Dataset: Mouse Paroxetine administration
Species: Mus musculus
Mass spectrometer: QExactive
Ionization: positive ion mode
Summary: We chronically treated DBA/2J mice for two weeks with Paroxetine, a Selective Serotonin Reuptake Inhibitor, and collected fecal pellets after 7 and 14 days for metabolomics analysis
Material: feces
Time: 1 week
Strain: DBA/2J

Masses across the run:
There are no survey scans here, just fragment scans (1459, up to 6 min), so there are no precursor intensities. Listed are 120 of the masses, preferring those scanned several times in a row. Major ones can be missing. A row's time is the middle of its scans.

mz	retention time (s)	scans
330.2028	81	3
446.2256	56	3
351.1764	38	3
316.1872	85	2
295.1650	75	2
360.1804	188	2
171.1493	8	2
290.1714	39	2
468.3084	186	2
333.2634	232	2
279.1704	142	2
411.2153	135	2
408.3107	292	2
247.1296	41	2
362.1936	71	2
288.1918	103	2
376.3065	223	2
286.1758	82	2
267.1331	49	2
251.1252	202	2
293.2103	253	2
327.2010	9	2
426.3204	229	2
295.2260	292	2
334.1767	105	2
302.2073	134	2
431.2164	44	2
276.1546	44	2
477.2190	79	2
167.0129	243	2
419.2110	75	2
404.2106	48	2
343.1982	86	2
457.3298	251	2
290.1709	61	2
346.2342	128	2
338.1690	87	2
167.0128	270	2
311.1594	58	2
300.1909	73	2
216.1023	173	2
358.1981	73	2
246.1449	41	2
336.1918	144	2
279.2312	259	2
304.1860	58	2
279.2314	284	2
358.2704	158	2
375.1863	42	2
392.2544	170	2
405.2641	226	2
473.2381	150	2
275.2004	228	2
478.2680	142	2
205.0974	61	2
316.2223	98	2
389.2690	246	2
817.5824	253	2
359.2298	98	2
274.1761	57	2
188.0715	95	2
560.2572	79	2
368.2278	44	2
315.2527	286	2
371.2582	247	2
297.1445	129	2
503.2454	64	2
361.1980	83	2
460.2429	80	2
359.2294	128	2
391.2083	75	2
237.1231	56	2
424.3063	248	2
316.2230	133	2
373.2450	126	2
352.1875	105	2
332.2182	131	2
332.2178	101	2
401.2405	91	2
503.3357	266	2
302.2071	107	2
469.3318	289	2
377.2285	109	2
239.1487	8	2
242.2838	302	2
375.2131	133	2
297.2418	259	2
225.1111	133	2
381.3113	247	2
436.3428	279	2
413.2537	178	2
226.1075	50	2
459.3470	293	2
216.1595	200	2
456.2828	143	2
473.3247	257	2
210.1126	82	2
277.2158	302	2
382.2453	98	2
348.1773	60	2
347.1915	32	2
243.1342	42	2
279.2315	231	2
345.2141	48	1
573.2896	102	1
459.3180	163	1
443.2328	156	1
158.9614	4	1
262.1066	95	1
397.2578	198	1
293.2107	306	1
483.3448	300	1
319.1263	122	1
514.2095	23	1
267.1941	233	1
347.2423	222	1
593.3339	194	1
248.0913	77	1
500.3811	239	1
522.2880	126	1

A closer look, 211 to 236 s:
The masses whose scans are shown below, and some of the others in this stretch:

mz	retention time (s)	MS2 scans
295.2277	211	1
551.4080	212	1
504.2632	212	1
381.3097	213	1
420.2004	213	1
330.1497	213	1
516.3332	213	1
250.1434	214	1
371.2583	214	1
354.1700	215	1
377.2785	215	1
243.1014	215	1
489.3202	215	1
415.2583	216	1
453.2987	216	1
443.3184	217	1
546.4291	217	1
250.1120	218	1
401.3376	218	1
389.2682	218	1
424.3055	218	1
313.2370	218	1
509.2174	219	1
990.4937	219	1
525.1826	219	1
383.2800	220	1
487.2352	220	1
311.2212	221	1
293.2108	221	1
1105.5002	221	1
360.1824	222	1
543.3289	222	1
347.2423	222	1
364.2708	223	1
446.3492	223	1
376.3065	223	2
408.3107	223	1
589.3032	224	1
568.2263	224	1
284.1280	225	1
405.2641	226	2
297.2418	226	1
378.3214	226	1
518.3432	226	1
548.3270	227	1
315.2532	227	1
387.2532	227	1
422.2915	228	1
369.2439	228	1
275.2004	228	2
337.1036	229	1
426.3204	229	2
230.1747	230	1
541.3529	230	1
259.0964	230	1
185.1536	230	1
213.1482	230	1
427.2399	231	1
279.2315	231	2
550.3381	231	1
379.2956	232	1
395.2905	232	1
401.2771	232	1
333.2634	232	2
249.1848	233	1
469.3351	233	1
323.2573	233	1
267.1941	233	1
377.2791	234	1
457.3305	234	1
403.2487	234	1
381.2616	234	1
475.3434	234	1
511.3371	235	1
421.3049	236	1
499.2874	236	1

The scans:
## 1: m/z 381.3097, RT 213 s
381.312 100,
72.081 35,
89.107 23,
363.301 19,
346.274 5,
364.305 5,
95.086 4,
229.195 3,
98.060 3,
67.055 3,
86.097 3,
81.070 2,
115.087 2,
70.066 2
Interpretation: Likely formula C22H40N2O3 ([M+H]+, ion C22H41N2O3+).
Peaks: m/z 67.055 C5H7+; m/z 70.066 C4H8N+; m/z 72.081 C4H10N+; m/z 81.070 C6H9+; m/z 86.097 C5H12N+; m/z 89.107 C4H13N2+; m/z 95.086 C7H11+; m/z 98.060 C5H8NO+; m/z 115.087 C5H11N2O+; m/z 346.274 C22H36NO2+; m/z 363.301 C22H39N2O2+; m/z 381.312 C22H41N2O3+ precursor
Ranked candidates for C22H40N2O3 [M+H]+: 11% CCCCCC(O)C=CC1CCC(=O)C1CCCCC(=O)NCCCCN (in silico); 89% not listed

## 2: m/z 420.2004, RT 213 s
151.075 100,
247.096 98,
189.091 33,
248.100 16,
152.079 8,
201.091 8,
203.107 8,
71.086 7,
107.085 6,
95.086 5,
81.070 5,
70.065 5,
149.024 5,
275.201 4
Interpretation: Likely formula C22H26O7 ([M+NH4]+, ion C22H30NO7+).
Peaks: m/z 71.086 C5H11+; m/z 81.070 C6H9+; m/z 95.086 C7H11+; m/z 107.085 C8H11+; m/z 149.024 C8H5O3+; m/z 151.075 C9H11O2+; m/z 189.091 C12H13O2+; m/z 201.091 C13H13O2+; m/z 203.107 C13H15O2+; m/z 247.096 C14H15O4+; m/z 275.201 C18H27O2+
Ranked candidates for C22H26O7 [M+NH4]+: 16% Tupichilignan A, COc1ccc(CC2C(=O)OCC2C(O)c2ccc(OC)c(OC)c2)cc1OC; 8% Methyltrachelogenin, COc1ccc(CC2COC(=O)C2(O)Cc2ccc(OC)c(OC)c2)cc1OC; 76% not listed

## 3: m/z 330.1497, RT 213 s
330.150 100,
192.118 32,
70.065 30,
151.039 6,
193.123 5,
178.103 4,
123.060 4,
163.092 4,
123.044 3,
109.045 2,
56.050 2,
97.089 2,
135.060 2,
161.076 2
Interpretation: C19H20FNO3, seen as [M+H]+. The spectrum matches Paroxetine, Fc1ccc(C2CCNCC2COc2ccc3c(c2)OCO3)cc1 (MSI level 2).
Peaks: m/z 56.050 C3H6N+; m/z 70.065 C4H8N+; m/z 109.045 C7H6F+ fluorobenzyl; m/z 123.044 C7H7O2+; m/z 123.060 C8H8F+; m/z 135.060 C9H8F+; m/z 151.039 C8H7O3+; m/z 161.076 C11H10F+; m/z 163.092 C11H12F+; m/z 178.103 C11H13FN+; m/z 192.118 C12H15FN+; m/z 330.150 C19H21FNO3+ precursor

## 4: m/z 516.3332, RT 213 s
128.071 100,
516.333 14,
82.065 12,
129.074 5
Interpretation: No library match. Tentative formulas, best first: C27H50NO6S+ 0.46. By mass alone: 82.065 C5H8N+.

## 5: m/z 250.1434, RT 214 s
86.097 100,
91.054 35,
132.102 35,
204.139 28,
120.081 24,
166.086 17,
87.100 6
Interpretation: Ion formula C14H20NO3+; adduct and structure open. Class: Carboxylic acids and derivatives.
Peaks: m/z 86.097 C5H12N+; m/z 91.054 C7H7+; m/z 120.081 C8H10N+; m/z 132.102 C6H14NO2+; m/z 166.086 C9H12NO2+; m/z 204.139 C13H18NO+

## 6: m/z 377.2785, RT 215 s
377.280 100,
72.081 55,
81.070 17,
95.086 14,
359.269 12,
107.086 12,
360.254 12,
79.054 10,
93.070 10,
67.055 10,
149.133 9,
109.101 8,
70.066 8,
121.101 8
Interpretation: Ion formula probably C22H37N2O3+.
Peaks: m/z 67.055 C5H7+; m/z 70.066 C4H8N+; m/z 72.081 C4H10N+; m/z 79.054 C6H7+; m/z 81.070 C6H9+; m/z 93.070 C7H9+; m/z 95.086 C7H11+; m/z 107.086 C8H11+; m/z 109.101 C8H13+; m/z 121.101 C9H13+; m/z 149.133 C11H17+; m/z 359.269 C22H35N2O2+; m/z 360.254 C22H34NO3+; m/z 377.280 C22H37N2O3+ precursor

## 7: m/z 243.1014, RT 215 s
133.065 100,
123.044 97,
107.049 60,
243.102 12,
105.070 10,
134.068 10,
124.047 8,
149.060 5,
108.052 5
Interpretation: [M+H]+ of Equol (C15H14O3); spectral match. c1cc(O)ccc1C1COc2cc(O)ccc2C1 No standard was run, so an isomer is possible.
Peaks: m/z 105.070 C8H9+; m/z 107.049 C7H7O+ hydroxybenzyl; m/z 123.044 C7H7O2+; m/z 133.065 C9H9O+; m/z 149.060 C9H9O2+; m/z 243.102 C15H15O3+ precursor

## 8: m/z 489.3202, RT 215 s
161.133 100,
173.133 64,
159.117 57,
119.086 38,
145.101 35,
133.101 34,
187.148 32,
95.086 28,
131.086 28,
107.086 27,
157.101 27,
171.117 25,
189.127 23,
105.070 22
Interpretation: Level 3: related to the [M+H-H2O]+ ion of Arjungenin, CC1(C)CCC2(C(=O)O)CCC3(C)C(=CCC4C5(C)CC(O)C(O)C(C)(CO)C5CCC43C)C2C1O, with +O -CH2 (+1.9793 Da). (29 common, 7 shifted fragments) Ion formula C29H45O6+. The scaffold is a hypothesis.
Peaks: m/z 95.086 C7H11+; m/z 105.070 C8H9+; m/z 119.086 C9H11+; m/z 131.086 C10H11+; m/z 133.101 C10H13+; m/z 145.101 C11H13+; m/z 157.101 C12H13+; m/z 159.117 C12H15+; m/z 161.133 C12H17+; m/z 171.117 C13H15+; m/z 173.133 C13H17+; m/z 187.148 C14H19+; m/z 189.127 C13H17O+

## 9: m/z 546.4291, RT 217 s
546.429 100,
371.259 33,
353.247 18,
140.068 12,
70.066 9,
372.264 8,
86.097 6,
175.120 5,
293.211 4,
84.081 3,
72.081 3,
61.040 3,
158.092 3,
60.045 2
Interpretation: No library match. No confident formula. By mass alone: 158.092 C6H12N3O2+, 86.097 C5H12N+, 84.081 C5H10N+, 72.081 C4H10N+, 70.066 C4H8N+, 60.045 C2H6NO+. Possible markers: 86.097 (leucine or isoleucine immonium), 70.066 (proline immonium).

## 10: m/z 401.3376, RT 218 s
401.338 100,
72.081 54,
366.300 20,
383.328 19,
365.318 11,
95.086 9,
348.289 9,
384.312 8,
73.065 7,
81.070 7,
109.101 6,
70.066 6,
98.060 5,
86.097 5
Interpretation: Likely formula C22H44N2O4 ([M+H]+, ion C22H45N2O4+).
Peaks: m/z 70.066 C4H8N+; m/z 72.081 C4H10N+; m/z 73.065 C4H9O+; m/z 81.070 C6H9+; m/z 86.097 C5H12N+; m/z 95.086 C7H11+; m/z 98.060 C5H8NO+; m/z 109.101 C8H13+; m/z 348.289 C22H38NO2+; m/z 365.318 C22H41N2O2+; m/z 366.300 C22H40NO3+; m/z 383.328 C22H43N2O3+; m/z 384.312 C22H42NO4+; m/z 401.338 C22H45N2O4+ precursor

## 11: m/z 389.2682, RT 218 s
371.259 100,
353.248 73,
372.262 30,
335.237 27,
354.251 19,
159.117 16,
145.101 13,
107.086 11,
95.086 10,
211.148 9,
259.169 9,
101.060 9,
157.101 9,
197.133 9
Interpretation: Ion formula C24H37O4+; adduct and structure open.
Peaks: m/z 95.086 C7H11+; m/z 101.060 C5H9O2+; m/z 107.086 C8H11+; m/z 145.101 C11H13+; m/z 157.101 C12H13+; m/z 159.117 C12H15+; m/z 197.133 C15H17+; m/z 211.148 C16H19+; m/z 259.169 C17H23O2+; m/z 335.237 C24H31O+; m/z 353.248 C24H33O2+; m/z 371.259 C24H35O3+
Ranked candidates: 4% 3beta-Hydroxy-11-oxo-5beta-chol-8-en-24-oic Acid, CC(CCC(=O)O)C1CCC2C3=C(C(=O)CC21C)C1(C)CCC(O)CC1CC3 as [M+H]+; 4% 3,12-Diketocholanic acid, CC(CCC(=O)O)C1CCC2C3CCC4CC(=O)CCC4(C)C3CC(=O)C12C as [M+H]+; 3% 3beta,7alpha,12alpha-Trihydroxychol-5-en-24-oic Acid, CC(CCC(=O)O)C1CCC2C3C(O)C=C4CC(O)CCC4(C)C3CC(O)C12C as [M+H-H2O]+; 89% not listed

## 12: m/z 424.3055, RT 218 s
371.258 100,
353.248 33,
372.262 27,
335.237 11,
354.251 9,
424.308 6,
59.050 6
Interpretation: Likely 3-Dehydrocholic acid, CC(CCC(=O)O)C1CCC2C3C(O)CC4CC(=O)CCC4(C)C3CC(O)C12C or a close isomer (C24H38O5, [M+NH4]+).
Peaks: m/z 59.050 C3H7O+; m/z 335.237 C24H31O+; m/z 353.248 C24H33O2+; m/z 371.258 C24H35O3+; m/z 424.308 C24H42NO5+ precursor
Ranked candidates for C24H38O5 [M+NH4]+: 29% 3-Dehydrocholic acid, CC(CCC(=O)O)C1CCC2C3C(O)CC4CC(=O)CCC4(C)C3CC(O)C12C; 71% not listed

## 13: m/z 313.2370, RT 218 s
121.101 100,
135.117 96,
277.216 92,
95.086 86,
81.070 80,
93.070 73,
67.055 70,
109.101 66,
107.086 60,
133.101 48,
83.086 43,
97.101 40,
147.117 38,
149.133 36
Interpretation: Ion formula C18H33O4+; adduct and structure open.
Peaks: m/z 67.055 C5H7+; m/z 81.070 C6H9+; m/z 83.086 C6H11+; m/z 93.070 C7H9+; m/z 95.086 C7H11+; m/z 97.101 C7H13+; m/z 107.086 C8H11+; m/z 109.101 C8H13+; m/z 121.101 C9H13+; m/z 133.101 C10H13+; m/z 135.117 C10H15+; m/z 147.117 C11H15+; m/z 149.133 C11H17+; m/z 277.216 C18H29O2+

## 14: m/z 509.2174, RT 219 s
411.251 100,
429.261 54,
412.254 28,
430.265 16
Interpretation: Likely formula C24H38O8S ([M+Na]+, ion C24H38NaO8S+).
Peaks: m/z 411.251 C24H36NaO4+; m/z 429.261 C24H38NaO5+
Ranked candidates for C24H38O8S [M+Na]+: 13% CC(CCC(=O)O)C1CCC2C3C(O)CC4CC(OS(=O)(=O)O)CCC4(C)C3CC(=O)C12C (in silico); 13% CC(CCC(=O)O)C1CCC2C3C(OS(=O)(=O)O)CC4CC(=O)CCC4(C)C3CC(O)C12C; 3% CC(CCC(=O)O)C1CCC2C3C(=O)CC4CC(O)CCC4(C)C3CC(OS(=O)(=O)O)C12C (in silico); 71% not listed

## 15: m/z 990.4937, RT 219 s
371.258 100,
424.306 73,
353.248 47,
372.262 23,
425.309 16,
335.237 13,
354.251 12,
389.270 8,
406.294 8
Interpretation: Ion formula C48H80NO16S2+; adduct and structure open. This ion alone may not settle the call.
Peaks: m/z 335.237 C24H31O+; m/z 353.248 C24H33O2+; m/z 371.258 C24H35O3+; m/z 406.294 C24H40NO4+

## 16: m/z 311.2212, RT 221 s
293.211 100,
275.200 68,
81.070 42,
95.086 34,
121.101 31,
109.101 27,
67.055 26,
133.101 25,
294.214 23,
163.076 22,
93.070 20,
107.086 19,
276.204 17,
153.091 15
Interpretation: Ion formula C18H31O4+; adduct and structure open.
Peaks: m/z 67.055 C5H7+; m/z 81.070 C6H9+; m/z 93.070 C7H9+; m/z 95.086 C7H11+; m/z 107.086 C8H11+; m/z 109.101 C8H13+; m/z 121.101 C9H13+; m/z 133.101 C10H13+; m/z 153.091 C9H13O2+; m/z 163.076 C10H11O2+; m/z 275.200 C18H27O2+; m/z 293.211 C18H29O3+

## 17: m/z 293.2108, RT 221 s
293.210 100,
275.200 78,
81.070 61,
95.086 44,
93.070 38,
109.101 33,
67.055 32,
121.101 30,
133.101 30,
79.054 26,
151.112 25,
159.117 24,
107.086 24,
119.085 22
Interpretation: Ion formula C18H29O3+; adduct and structure open.
Peaks: m/z 67.055 C5H7+; m/z 79.054 C6H7+; m/z 81.070 C6H9+; m/z 93.070 C7H9+; m/z 95.086 C7H11+; m/z 107.086 C8H11+; m/z 109.101 C8H13+; m/z 119.085 C9H11+; m/z 121.101 C9H13+; m/z 133.101 C10H13+; m/z 151.112 C10H15O+; m/z 159.117 C12H15+; m/z 275.200 C18H27O2+; m/z 293.210 C18H29O3+ precursor

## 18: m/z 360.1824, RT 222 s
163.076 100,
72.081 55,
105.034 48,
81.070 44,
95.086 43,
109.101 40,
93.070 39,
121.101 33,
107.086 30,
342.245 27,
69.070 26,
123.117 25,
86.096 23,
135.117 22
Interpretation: Ion formula probably C20H26NO5+. This scan alone may not settle the call.
Peaks: m/z 69.070 C5H9+; m/z 81.070 C6H9+; m/z 93.070 C7H9+; m/z 95.086 C7H11+; m/z 105.034 C7H5O+; m/z 107.086 C8H11+; m/z 109.101 C8H13+; m/z 121.101 C9H13+; m/z 123.117 C9H15+; m/z 135.117 C10H15+; m/z 163.076 C10H11O2+

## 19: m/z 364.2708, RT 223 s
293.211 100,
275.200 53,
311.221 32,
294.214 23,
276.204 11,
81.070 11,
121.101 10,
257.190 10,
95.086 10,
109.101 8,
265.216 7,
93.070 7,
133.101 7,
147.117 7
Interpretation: Likely formula C18H34O6 ([M+NH4]+, ion C18H38NO6+). Class: Fatty Acyls.
Peaks: m/z 81.070 C6H9+; m/z 93.070 C7H9+; m/z 95.086 C7H11+; m/z 109.101 C8H13+; m/z 121.101 C9H13+; m/z 133.101 C10H13+; m/z 147.117 C11H15+; m/z 265.216 C17H29O2+; m/z 275.200 C18H27O2+; m/z 293.211 C18H29O3+; m/z 311.221 C18H31O4+
Ranked candidates for C18H34O6 [M+NH4]+: 46% Phloionic acid, O=C(O)CCCCCCCC(O)C(O)CCCCCCCC(=O)O; 54% not listed

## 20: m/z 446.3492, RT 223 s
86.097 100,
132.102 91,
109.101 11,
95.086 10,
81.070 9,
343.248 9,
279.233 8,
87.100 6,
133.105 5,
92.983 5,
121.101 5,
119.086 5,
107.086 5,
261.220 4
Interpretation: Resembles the [M+H]+ spectrum of Ile/Leu-gMCA (CCC(C)C(NC(=O)CCC(C)C1CCC2C3C(O)C(O)C4CC(O)CCC4(C)C3CCC12C)C(=O)O, m/z 522.3789); the precursor differs by -C6H4. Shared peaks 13, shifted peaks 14. So [M+H]+ of C24H47NO6. The formula is firmer than the structure.
Peaks: m/z 81.070 C6H9+; m/z 86.097 C5H12N+; m/z 95.086 C7H11+; m/z 107.086 C8H11+; m/z 109.101 C8H13+; m/z 119.086 C9H11+; m/z 121.101 C9H13+; m/z 132.102 C6H14NO2+

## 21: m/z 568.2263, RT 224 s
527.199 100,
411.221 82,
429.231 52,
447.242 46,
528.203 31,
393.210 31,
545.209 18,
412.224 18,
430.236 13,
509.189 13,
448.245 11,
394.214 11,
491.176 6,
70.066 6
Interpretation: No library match. No confident formula. By mass alone: 70.066 C4H8N+.

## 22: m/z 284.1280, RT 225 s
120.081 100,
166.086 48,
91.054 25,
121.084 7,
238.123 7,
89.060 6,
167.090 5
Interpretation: C17H17NO3, [M+H]+, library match (level 2). SMILES O=C(Cc1ccccc1)NC(Cc1ccccc1)C(=O)O.
Peaks: m/z 91.054 C7H7+ benzyl/tropylium; m/z 120.081 C8H10N+ phenylalanine immonium; m/z 166.086 C9H12NO2+; m/z 238.123 C16H16NO+

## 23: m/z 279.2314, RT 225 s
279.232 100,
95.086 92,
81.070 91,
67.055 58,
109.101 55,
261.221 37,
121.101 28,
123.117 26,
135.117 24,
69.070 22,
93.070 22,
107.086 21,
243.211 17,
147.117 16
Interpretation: Ion formula C18H31O2+; adduct and structure open.
Peaks: m/z 67.055 C5H7+; m/z 69.070 C5H9+; m/z 81.070 C6H9+; m/z 93.070 C7H9+; m/z 95.086 C7H11+; m/z 107.086 C8H11+; m/z 109.101 C8H13+; m/z 121.101 C9H13+; m/z 123.117 C9H15+; m/z 135.117 C10H15+; m/z 147.117 C11H15+; m/z 243.211 C18H27+; m/z 261.221 C18H29O+; m/z 279.232 C18H31O2+ precursor

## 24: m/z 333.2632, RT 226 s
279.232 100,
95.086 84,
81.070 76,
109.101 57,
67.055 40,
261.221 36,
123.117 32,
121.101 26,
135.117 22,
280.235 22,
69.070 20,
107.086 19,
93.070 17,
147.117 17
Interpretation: Likely formula C18H36O5 ([M+H]+, ion C18H37O5+). Class: Fatty Acyls.
Peaks: m/z 67.055 C5H7+; m/z 69.070 C5H9+; m/z 81.070 C6H9+; m/z 93.070 C7H9+; m/z 95.086 C7H11+; m/z 107.086 C8H11+; m/z 109.101 C8H13+; m/z 121.101 C9H13+; m/z 123.117 C9H15+; m/z 135.117 C10H15+; m/z 147.117 C11H15+; m/z 261.221 C18H29O+; m/z 279.232 C18H31O2+
Ranked candidates for C18H36O5 [M+H]+: 5% CCCCCC(O)C(O)CC(O)CCCCCCCCC(=O)O (in silico); 4% 9,10,13-trihydroxystearic acid, CCCCCC(O)CCC(O)C(O)CCCCCCCC(=O)O; 3% 9,12,13-trihydroxyoctadecanoic acid, CCCCCC(O)C(O)CCC(O)CCCCCCCC(=O)O (in silico); 88% not listed

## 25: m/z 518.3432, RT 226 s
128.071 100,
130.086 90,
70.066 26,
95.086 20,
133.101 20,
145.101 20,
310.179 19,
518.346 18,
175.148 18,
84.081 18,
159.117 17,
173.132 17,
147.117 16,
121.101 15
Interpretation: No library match. Tentative formulas, best first: C25H48N3O8+ 0.14. By mass alone: 173.132 C13H17+, 159.117 C12H15+, 147.117 C11H15+, 145.101 C11H13+, 133.101 C10H13+, 121.101 C9H13+, 95.086 C7H11+, 84.081 C5H10N+, 70.066 C4H8N+. Possible markers: 84.081 (lysine or pipecolate immonium), 70.066 (proline immonium).

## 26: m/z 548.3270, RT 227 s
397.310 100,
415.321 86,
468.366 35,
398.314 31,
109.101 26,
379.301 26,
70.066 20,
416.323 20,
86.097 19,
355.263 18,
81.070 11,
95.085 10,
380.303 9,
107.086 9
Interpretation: Ion formula probably C27H50NO8S+.

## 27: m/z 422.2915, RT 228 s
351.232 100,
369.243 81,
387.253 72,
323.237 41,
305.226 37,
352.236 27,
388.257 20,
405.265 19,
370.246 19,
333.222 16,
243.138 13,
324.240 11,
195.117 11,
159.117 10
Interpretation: Tentatively 3a-7,12-diketo-cholanic-acid, CC(CCC(=O)O)C1CCC2C3C(=O)CC4CC(O)CCC4(C)C3CC(=O)C12C or a related isomer (C24H36O5, [M+NH4]+). Class: Steroids and steroid derivatives.
Peaks: m/z 159.117 C12H15+; m/z 195.117 C15H15+; m/z 305.226 C23H29+; m/z 323.237 C23H31O+; m/z 333.222 C24H29O+; m/z 351.232 C24H31O2+; m/z 369.243 C24H33O3+; m/z 387.253 C24H35O4+; m/z 405.265 C24H37O5+
Ranked candidates for C24H36O5 [M+NH4]+: 34% 3a-7,12-diketo-cholanic-acid, CC(CCC(=O)O)C1CCC2C3C(=O)CC4CC(O)CCC4(C)C3CC(=O)C12C; 5% 3alpha-Hydroxy-1,7-dioxo-5beta-cholan-24-oic Acid, CC(CCC(=O)O)C1CCC2C3C(=O)CC4CC(O)CC(=O)C4(C)C3CCC12C; 3% CC(CCC(=O)O)C1CCC2C3CC(=O)C4CC(=O)CCC4(C)C3CC(O)C12C; 58% not listed

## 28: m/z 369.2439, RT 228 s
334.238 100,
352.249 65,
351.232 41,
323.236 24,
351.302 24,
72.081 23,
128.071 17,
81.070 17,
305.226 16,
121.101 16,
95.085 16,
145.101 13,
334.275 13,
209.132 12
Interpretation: Appears at about the same time as scan 27, and together they fit one molecule, C24H36O5, as [M+NH4]+ there and [M+H-2H2O]+ here. That would make the ion C24H33O3+.

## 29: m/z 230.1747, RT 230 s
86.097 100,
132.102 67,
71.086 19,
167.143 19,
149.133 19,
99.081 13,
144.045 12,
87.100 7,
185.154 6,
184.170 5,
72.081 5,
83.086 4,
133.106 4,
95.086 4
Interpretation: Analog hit: a known compound | CCCCC(=O)NC(CC(C)C)C(=O)O | [M+H]+ | delta +14.0157 | +CH2. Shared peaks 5, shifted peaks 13. So [M+H]+ of C12H23NO3. Reads as one more CH2 (methylated form or homolog). The formula is firmer than the structure.
Peaks: m/z 71.086 C5H11+; m/z 83.086 C6H11+; m/z 86.097 C5H12N+; m/z 95.086 C7H11+; m/z 99.081 C6H11O+; m/z 132.102 C6H14NO2+; m/z 149.133 C11H17+; m/z 167.143 C11H19O+; m/z 184.170 C11H22NO+

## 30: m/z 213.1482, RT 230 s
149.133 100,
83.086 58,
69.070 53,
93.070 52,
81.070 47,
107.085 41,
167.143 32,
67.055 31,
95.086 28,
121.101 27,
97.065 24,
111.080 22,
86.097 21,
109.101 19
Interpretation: Precursor ion composition C12H21O3+; no structure assigned.
Peaks: m/z 67.055 C5H7+; m/z 69.070 C5H9+; m/z 81.070 C6H9+; m/z 83.086 C6H11+; m/z 93.070 C7H9+; m/z 95.086 C7H11+; m/z 97.065 C6H9O+; m/z 107.085 C8H11+; m/z 109.101 C8H13+; m/z 111.080 C7H11O+; m/z 121.101 C9H13+; m/z 149.133 C11H17+; m/z 167.143 C11H19O+

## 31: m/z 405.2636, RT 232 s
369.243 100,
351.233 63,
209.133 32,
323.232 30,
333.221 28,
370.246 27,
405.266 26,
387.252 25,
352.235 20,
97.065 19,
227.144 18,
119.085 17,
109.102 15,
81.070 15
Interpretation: Elutes with scan 27, and together they fit one molecule, C24H36O5, as [M+NH4]+ there and [M+H]+ here. The ion is then C24H37O5+.
Peaks: m/z 81.070 C6H9+; m/z 97.065 C6H9O+; m/z 109.102 C8H13+; m/z 119.085 C9H11+; m/z 209.133 C16H17+; m/z 227.144 C16H19O+; m/z 333.221 C24H29O+; m/z 351.233 C24H31O2+; m/z 369.243 C24H33O3+; m/z 387.252 C24H35O4+; m/z 405.266 C24H37O5+ precursor

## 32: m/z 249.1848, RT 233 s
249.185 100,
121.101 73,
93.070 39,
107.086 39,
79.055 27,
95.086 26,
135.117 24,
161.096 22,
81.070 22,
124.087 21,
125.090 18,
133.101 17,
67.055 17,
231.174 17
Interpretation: Ion formula C16H25O2+; adduct and structure open.
Peaks: m/z 67.055 C5H7+; m/z 79.055 C6H7+; m/z 81.070 C6H9+; m/z 93.070 C7H9+; m/z 95.086 C7H11+; m/z 107.086 C8H11+; m/z 121.101 C9H13+; m/z 133.101 C10H13+; m/z 135.117 C10H15+; m/z 161.096 C11H13O+; m/z 231.174 C16H23O+; m/z 249.185 C16H25O2+ precursor

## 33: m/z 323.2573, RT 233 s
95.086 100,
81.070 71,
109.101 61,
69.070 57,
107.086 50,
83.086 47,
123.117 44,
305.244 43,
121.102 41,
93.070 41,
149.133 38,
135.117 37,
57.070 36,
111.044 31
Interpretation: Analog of FA 18:2;O; mass difference +26.0157, +C2H2. 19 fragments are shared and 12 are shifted. That gives C20H34O3 ([M+H]+). Most simply C2H2 more (two carbons and a double bond), position undetermined. The scaffold is a hypothesis.
Peaks: m/z 57.070 C4H9+; m/z 69.070 C5H9+; m/z 81.070 C6H9+; m/z 83.086 C6H11+; m/z 93.070 C7H9+; m/z 95.086 C7H11+; m/z 107.086 C8H11+; m/z 109.101 C8H13+; m/z 121.102 C9H13+; m/z 123.117 C9H15+; m/z 135.117 C10H15+; m/z 149.133 C11H17+

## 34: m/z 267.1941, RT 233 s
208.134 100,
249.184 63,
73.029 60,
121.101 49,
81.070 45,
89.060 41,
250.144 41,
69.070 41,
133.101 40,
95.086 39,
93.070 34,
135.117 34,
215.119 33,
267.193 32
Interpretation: Ion formula probably C16H27O3+.
Peaks: m/z 69.070 C5H9+; m/z 73.029 C3H5O2+; m/z 81.070 C6H9+; m/z 93.070 C7H9+; m/z 95.086 C7H11+; m/z 121.101 C9H13+; m/z 133.101 C10H13+; m/z 135.117 C10H15+; m/z 249.184 C16H25O2+; m/z 267.193 C16H27O3+ precursor

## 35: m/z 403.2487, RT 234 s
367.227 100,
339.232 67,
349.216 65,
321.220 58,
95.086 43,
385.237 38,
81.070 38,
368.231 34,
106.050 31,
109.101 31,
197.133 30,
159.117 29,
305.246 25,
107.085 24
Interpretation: Likely Dehydrocholic acid, CC(CCC(=O)O)C1CCC2C3C(=O)CC4CC(=O)CCC4(C)C3CC(=O)C12C or a close isomer (C24H34O5, [M+H]+).
Peaks: m/z 81.070 C6H9+; m/z 95.086 C7H11+; m/z 107.085 C8H11+; m/z 109.101 C8H13+; m/z 159.117 C12H15+; m/z 197.133 C15H17+; m/z 321.220 C23H29O+; m/z 339.232 C23H31O2+; m/z 349.216 C24H29O2+; m/z 367.227 C24H31O3+; m/z 385.237 C24H33O4+
Ranked candidates for C24H34O5 [M+H]+: 14% Dehydrocholic acid, CC(CCC(=O)O)C1CCC2C3C(=O)CC4CC(=O)CCC4(C)C3CC(=O)C12C; 6% CC(CCC(=O)O)C1CCC2C3CC(=O)C4CC(=O)CCC4(C)C3CC(=O)C12C; 5% CC12C(=O)CC3C(C(=O)CC4(C)CC(=O)CCC34C)C1CCC2CCCC(=O)O; 4% 3,12,15-Trioxo-5beta-cholan-24-oic Acid, CC(CCC(=O)O)C1CC(=O)C2C3CCC4CC(=O)CCC4(C)C3CC(=O)C12C; 71% not listed

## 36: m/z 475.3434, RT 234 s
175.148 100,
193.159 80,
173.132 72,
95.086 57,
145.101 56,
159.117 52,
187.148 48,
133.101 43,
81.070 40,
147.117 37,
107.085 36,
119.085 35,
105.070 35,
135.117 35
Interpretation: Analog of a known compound (CC(C(O)C=CC(C)(C)O)C1CCC2(C)C3C(=O)C=C4C(CCC(O)C4(C)C)C3(C)CCC12C); mass difference +1.9793, +O -CH2. 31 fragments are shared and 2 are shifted. Ion C29H47O5+, neutral C29H46O5. The scaffold is a hypothesis.
Peaks: m/z 81.070 C6H9+; m/z 95.086 C7H11+; m/z 105.070 C8H9+; m/z 107.085 C8H11+; m/z 119.085 C9H11+; m/z 133.101 C10H13+; m/z 135.117 C10H15+; m/z 145.101 C11H13+; m/z 147.117 C11H15+; m/z 159.117 C12H15+; m/z 173.132 C13H17+; m/z 175.148 C13H19+; m/z 187.148 C14H19+; m/z 193.159 C13H21O+

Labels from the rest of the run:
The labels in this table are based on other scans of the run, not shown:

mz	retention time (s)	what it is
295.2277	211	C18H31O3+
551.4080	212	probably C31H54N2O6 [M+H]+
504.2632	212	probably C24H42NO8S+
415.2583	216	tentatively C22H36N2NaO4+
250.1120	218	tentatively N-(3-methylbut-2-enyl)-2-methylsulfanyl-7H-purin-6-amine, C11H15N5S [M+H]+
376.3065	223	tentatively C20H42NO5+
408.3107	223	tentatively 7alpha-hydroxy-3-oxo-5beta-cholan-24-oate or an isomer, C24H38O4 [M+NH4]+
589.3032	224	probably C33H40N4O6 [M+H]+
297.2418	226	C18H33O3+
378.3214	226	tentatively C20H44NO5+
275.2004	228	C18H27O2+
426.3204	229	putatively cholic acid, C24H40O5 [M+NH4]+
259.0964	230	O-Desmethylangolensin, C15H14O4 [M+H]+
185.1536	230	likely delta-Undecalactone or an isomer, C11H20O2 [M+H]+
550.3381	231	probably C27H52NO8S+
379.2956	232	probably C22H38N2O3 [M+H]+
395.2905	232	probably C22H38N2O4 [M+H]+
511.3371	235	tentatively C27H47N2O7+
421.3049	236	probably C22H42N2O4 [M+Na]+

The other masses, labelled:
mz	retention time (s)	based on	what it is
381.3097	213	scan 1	probably C22H40N2O3 [M+H]+
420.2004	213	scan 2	probably C22H26O7 [M+NH4]+
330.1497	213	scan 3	putatively Paroxetine, C19H20FNO3 [M+H]+
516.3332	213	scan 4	unassigned
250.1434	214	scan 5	C14H20NO3+
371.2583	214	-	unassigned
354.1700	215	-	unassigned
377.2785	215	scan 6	tentatively C22H37N2O3+
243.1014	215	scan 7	putatively Equol, C15H14O3 [M+H]+
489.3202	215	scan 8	C29H45O6+
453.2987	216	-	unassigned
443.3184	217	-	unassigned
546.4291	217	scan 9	unassigned
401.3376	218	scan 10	probably C22H44N2O4 [M+H]+
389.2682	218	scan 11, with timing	probably [M+H-H2O]+ of the molecule that gives 424.3055 (likely 3-Dehydrocholic acid or an isomer)
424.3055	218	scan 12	likely 3-Dehydrocholic acid or an isomer, C24H38O5 [M+NH4]+
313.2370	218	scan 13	C18H33O4+
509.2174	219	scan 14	probably C24H38O8S [M+Na]+
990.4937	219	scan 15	probably C48H80NO16S2+
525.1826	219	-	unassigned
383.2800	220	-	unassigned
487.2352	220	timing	probably [M+H]+ of the molecule that gives 509.2174 (C24H38O8S)
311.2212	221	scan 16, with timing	probably [M+H-2H2O]+ of the molecule that gives 364.2708 (C18H34O6)
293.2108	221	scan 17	C18H29O3+
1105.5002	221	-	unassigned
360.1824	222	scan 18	tentatively C20H26NO5+
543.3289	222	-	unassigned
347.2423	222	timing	probably [M+H]+ of the molecule that gives 364.2708 (C18H34O6)
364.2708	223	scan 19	probably C18H34O6 [M+NH4]+
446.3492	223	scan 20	probably C24H47NO6 [M+H]+
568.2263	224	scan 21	unassigned
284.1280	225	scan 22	putatively O=C(Cc1ccccc1)NC(Cc1ccccc1)C(=O)O, C17H17NO3 [M+H]+
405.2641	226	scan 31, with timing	probably [M+H]+ of the molecule that gives 422.2915 (tentatively 3a-7,12-diketo-cholanic-acid or an isomer)
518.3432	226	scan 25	unassigned
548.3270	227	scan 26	tentatively C27H50NO8S+
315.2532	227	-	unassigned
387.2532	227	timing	probably [M+H-H2O]+ of the molecule that gives 422.2915 (tentatively 3a-7,12-diketo-cholanic-acid or an isomer)
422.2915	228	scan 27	tentatively 3a-7,12-diketo-cholanic-acid or an isomer, C24H36O5 [M+NH4]+
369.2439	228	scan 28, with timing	probably [M+H-2H2O]+ of the molecule that gives 422.2915 (tentatively 3a-7,12-diketo-cholanic-acid or an isomer)
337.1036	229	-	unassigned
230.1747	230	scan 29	probably C12H23NO3 [M+H]+
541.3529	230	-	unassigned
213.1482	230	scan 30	C12H21O3+
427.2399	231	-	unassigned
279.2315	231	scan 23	C18H31O2+
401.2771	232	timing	probably [M+Na]+ of the molecule that gives 379.2956 (C22H38N2O3)
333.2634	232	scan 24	probably C18H36O5 [M+H]+
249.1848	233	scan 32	C16H25O2+
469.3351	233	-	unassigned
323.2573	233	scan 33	probably C20H34O3 [M+H]+
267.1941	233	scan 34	tentatively C16H27O3+
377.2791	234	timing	probably [M+H-H2O]+ of the molecule that gives 395.2905 (C22H38N2O4)
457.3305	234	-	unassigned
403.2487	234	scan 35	likely Dehydrocholic acid or an isomer, C24H34O5 [M+H]+
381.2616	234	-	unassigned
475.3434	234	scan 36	C29H47O5+
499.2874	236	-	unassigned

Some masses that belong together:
- At 218 s, 2 masses probably come from one molecule, likely 3-Dehydrocholic acid or an isomer (C24H38O5): 424.3055 [M+NH4]+ and 389.2682 [M+H-H2O]+.
- At 219 s, 2 masses probably come from one molecule, C24H38O8S: 509.2174 [M+Na]+ and 487.2352 [M+H]+.
- At 223 s, 3 masses probably come from one molecule, C18H34O6: 364.2708 [M+NH4]+, 347.2423 [M+H]+ and 311.2212 [M+H-2H2O]+.
- At 228 s, 4 masses probably come from one molecule, tentatively 3a-7,12-diketo-cholanic-acid or an isomer (C24H36O5): 422.2915 [M+NH4]+, 405.2641 [M+H]+, 387.2532 [M+H-H2O]+ and 369.2439 [M+H-2H2O]+.
- At 232 s, 2 masses probably come from one molecule, C22H38N2O3: 379.2956 [M+H]+ and 401.2771 [M+Na]+.
- At 232 s, 2 masses probably come from one molecule, C22H38N2O4: 395.2905 [M+H]+ and 377.2791 [M+H-H2O]+.